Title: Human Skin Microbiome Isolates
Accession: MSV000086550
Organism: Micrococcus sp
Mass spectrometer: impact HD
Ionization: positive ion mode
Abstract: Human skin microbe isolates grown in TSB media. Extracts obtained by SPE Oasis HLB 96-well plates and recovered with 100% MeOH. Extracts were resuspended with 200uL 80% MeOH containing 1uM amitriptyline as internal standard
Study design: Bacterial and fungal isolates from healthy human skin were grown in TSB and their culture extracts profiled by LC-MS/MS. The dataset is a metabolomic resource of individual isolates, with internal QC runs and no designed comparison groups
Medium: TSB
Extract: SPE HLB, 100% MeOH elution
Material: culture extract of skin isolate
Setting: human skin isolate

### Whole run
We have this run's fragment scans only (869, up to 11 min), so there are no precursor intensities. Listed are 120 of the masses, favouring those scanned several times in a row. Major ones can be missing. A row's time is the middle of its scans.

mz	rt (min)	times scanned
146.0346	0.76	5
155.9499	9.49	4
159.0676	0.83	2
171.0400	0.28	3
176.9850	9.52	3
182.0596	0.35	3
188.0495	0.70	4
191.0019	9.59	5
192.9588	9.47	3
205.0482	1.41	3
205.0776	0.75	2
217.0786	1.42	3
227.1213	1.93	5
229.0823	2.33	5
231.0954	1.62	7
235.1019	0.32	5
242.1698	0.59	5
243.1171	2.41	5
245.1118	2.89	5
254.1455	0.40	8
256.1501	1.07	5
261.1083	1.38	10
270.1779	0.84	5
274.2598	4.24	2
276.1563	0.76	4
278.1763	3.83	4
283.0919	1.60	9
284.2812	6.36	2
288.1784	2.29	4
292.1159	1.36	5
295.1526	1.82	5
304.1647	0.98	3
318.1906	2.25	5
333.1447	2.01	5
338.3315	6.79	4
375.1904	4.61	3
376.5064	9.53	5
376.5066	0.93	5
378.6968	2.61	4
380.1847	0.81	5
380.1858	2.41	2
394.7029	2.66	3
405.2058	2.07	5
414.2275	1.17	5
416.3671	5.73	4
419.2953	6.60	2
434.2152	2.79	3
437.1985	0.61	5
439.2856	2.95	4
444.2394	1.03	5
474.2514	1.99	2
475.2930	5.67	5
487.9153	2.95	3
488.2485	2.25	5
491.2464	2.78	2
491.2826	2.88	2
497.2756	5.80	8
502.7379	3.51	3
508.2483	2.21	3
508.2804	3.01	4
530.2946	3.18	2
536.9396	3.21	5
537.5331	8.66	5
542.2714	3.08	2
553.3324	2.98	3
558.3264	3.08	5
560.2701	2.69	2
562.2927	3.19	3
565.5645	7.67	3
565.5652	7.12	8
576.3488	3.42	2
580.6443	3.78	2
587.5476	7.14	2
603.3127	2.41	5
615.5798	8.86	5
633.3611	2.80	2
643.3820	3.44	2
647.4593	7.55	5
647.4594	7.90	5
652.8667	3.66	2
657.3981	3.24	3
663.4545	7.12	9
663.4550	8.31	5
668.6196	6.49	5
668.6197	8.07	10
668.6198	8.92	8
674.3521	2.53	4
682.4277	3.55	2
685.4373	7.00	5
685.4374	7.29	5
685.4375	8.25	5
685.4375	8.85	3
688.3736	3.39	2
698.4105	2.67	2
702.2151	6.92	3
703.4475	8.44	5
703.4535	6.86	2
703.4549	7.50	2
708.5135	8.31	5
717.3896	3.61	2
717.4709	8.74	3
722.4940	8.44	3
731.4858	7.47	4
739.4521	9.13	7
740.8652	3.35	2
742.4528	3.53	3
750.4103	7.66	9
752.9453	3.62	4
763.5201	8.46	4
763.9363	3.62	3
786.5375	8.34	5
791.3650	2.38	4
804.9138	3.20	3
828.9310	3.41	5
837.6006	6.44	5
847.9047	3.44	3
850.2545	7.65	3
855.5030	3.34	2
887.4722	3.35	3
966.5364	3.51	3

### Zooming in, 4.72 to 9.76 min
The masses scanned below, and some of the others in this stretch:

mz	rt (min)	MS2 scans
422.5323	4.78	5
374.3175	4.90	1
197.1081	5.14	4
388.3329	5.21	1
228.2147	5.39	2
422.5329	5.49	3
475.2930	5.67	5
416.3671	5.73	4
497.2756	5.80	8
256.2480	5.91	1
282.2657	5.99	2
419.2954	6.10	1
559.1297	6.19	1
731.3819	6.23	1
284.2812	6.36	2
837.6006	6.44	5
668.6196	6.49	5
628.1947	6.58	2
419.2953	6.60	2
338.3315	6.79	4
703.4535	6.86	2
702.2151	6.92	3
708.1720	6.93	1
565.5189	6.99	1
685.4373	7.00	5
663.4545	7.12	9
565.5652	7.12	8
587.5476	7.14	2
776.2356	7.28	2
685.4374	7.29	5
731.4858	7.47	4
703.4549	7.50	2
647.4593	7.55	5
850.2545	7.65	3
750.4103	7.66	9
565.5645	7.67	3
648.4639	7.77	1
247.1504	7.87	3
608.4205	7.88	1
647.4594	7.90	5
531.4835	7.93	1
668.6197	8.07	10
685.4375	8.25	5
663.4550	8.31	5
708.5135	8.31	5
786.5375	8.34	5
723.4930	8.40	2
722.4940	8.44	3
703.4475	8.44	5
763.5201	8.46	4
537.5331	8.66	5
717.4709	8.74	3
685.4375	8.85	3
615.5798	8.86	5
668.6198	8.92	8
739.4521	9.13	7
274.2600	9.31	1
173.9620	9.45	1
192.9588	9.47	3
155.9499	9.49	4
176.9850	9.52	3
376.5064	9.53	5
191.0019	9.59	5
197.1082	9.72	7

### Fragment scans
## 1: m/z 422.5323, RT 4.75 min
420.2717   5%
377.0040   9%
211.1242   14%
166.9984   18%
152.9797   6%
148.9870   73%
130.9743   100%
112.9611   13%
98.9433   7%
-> Likely inorganic or metal-containing ion.

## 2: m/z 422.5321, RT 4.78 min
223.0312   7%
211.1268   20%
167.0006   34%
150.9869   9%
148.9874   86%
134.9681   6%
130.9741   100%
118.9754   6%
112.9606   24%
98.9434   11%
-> Likely inorganic or metal-containing ion.

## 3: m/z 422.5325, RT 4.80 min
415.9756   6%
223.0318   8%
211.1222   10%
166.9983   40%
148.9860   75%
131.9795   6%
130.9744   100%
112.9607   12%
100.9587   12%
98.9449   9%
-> Likely inorganic or metal-containing ion.

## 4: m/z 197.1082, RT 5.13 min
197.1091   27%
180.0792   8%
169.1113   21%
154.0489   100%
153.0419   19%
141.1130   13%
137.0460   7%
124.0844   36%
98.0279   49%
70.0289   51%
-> Formula: undetermined. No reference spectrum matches.

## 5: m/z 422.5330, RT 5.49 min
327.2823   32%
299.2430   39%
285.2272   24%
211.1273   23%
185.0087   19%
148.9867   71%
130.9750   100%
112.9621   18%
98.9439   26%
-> Likely inorganic or metal-containing ion.

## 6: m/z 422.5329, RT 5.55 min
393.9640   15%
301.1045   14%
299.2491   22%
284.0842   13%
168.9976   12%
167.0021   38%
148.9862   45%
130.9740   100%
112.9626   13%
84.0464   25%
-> Likely inorganic or metal-containing ion.

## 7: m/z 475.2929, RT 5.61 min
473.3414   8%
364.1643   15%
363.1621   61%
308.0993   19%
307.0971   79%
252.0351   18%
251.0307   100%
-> Tentative composition C26H35N8O+. This ion alone may not settle the call. Some main peaks are unassigned, so the spectrum may be mixed.

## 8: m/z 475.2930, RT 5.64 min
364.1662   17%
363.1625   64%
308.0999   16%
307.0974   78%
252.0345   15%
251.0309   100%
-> Tentative composition C26H35N8O+. This ion alone may not settle the call. Some main peaks are unassigned, so the spectrum may be mixed.

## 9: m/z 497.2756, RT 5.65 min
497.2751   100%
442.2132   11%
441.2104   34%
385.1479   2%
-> Tentative composition C26H34N8NaO+. A better scan would help confirm this.

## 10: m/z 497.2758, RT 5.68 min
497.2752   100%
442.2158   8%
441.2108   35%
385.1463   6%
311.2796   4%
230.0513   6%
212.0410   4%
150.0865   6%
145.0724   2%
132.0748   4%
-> Tentative composition C26H34N8NaO+. A better scan would help confirm this.
Fragment ions: 497.2752 precursor | 441.2108 C22H26N8NaO+ (C4H8 lost) | 212.0410 C7H5N6NaO+•

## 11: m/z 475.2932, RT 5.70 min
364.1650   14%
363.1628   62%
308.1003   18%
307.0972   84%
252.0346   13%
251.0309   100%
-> Tentative composition C26H35N8O+. This ion alone may not settle the call. Some main peaks are unassigned, so the spectrum may be mixed.

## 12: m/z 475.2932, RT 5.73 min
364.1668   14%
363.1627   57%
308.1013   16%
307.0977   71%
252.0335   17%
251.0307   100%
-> Tentative composition C26H35N8O+. This ion alone may not settle the call. Some main peaks are unassigned, so the spectrum may be mixed.

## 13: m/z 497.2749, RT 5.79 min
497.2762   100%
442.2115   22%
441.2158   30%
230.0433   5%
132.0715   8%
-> Tentative composition C27H37N4O5+. A better scan would help confirm this.

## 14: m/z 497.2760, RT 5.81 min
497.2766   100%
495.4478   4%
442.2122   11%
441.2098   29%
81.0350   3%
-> Tentative composition C27H37N4O5+. A better scan would help confirm this.

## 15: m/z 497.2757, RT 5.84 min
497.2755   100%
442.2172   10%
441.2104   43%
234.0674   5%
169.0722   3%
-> Tentative composition C27H37N4O5+. A better scan would help confirm this.

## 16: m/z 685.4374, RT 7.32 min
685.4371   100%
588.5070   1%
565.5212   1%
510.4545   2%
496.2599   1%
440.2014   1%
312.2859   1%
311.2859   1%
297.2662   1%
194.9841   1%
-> Tentative composition C37H67O7P2+. A better scan would help confirm this.

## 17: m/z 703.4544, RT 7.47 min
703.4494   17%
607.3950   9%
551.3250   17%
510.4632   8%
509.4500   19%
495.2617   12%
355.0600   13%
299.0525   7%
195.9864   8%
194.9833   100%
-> Tentative composition C35H69NaO10P+.

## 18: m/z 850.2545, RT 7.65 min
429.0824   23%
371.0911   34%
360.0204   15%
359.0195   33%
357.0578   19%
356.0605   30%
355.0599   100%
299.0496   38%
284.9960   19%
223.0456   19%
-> Tentative composition C42H44NO18+. This ion alone may not settle the call.
Fragment ions: 429.0824 C21H17O10+ | 371.0911 C23H15O5+ | 284.9960 C6H7NO12+• | 223.0456 C7H11O8+

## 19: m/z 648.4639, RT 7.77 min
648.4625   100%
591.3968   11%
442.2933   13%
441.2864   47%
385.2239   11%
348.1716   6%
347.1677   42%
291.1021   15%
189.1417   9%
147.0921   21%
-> By mass alone: 147.0921 C9H11N2+. Formula: undetermined. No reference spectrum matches.

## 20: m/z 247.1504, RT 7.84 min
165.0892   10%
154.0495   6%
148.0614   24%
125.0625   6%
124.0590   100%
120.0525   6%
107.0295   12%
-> Formula: undetermined. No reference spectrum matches.

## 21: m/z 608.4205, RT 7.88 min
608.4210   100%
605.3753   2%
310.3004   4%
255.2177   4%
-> Tentative composition C31H64NO6P2+. A better scan would help confirm this.

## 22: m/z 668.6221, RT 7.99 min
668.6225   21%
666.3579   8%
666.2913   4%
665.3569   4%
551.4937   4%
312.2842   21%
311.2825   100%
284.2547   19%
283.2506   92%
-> Candidate ion formulas, none certain: C41H82NO5+ 0.14. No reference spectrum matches.

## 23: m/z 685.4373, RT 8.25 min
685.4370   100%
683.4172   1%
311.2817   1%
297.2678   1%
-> The ion is C42H63NaO4P+. This ion alone may not settle the call.

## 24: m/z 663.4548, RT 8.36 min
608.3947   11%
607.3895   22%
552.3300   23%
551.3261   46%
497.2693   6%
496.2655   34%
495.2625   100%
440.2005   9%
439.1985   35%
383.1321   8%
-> The ion is C42H64O4P+. A better scan would help confirm this.

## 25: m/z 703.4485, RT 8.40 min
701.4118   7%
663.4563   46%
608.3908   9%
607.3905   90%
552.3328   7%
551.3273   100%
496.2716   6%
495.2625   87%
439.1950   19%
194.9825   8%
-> Tentative composition C42H65NaO5P+.
Fragment ions: 495.2625 C28H41NaO4P+ | 194.9825 C6H5NaO4P+

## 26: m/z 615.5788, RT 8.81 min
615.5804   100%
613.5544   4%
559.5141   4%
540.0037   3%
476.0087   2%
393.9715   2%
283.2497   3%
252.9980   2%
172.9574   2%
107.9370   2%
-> Tentative composition C38H76N2NaO2+. A better scan would help confirm this.

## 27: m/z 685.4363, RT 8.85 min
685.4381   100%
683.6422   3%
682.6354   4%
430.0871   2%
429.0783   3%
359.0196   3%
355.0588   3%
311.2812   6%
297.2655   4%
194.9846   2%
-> Tentative composition C42H63NaO4P+. This ion alone may not settle the call.

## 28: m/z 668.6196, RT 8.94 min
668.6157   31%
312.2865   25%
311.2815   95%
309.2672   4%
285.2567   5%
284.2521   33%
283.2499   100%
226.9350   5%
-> Tentative composition C41H82NO5+. The call may need more than this one scan.

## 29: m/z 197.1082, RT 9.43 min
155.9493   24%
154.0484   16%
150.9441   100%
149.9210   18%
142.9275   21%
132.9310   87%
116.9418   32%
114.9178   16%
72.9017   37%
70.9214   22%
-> Likely inorganic or metal-containing ion.

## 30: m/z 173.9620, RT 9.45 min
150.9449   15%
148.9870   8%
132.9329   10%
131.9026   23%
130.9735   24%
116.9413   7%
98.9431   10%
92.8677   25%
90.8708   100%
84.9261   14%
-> Likely inorganic or metal-containing ion.

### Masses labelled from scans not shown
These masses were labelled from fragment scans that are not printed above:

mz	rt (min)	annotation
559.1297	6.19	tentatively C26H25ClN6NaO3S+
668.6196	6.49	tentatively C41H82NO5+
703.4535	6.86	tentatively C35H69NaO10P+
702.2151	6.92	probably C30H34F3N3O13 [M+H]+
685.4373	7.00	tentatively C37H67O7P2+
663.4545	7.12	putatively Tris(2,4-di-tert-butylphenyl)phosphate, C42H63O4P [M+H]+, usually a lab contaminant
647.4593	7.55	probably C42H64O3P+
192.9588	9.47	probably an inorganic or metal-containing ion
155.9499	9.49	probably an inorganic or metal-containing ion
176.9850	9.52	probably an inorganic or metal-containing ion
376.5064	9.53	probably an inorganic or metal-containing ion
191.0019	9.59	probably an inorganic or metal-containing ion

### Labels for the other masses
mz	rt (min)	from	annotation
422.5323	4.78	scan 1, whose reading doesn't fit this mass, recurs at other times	no label (perhaps background, or a peak's tail)
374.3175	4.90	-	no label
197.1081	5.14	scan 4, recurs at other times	no label (perhaps background, or a peak's tail)
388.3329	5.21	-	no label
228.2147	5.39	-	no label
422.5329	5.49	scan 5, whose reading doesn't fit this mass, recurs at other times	no label (perhaps background, or a peak's tail)
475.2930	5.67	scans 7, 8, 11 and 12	tentatively C26H35N8O+ (the spectrum may be mixed)
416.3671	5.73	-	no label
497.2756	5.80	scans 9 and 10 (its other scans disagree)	tentatively C26H34N8NaO+
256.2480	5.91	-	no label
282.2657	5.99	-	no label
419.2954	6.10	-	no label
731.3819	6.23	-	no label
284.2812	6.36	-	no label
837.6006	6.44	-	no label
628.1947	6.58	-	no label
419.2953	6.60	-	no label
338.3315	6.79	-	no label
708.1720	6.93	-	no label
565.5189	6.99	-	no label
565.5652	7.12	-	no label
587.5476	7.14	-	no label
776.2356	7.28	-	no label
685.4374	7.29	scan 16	tentatively C37H67O7P2+
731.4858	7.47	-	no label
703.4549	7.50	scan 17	tentatively C35H69NaO10P+
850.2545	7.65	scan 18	tentatively C42H44NO18+
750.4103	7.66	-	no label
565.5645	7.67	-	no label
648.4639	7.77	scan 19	no label
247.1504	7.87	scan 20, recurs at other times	no label (perhaps background, or a peak's tail)
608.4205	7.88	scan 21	tentatively C31H64NO6P2+
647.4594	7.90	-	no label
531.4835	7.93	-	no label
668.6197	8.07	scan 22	no label
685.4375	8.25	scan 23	probably C42H63NaO4P+
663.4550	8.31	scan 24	probably C42H64O4P+
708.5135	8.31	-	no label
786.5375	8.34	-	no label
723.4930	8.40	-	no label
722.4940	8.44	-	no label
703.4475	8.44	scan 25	tentatively C42H65NaO5P+
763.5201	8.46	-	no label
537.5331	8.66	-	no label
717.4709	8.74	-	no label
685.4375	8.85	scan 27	tentatively C42H63NaO4P+
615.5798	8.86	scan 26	tentatively C38H76N2NaO2+
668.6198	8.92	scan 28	tentatively C41H82NO5+
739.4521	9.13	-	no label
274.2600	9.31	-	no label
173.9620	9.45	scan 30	probably an inorganic or metal-containing ion
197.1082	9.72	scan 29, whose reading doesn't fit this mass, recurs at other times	no label (perhaps background, or a peak's tail)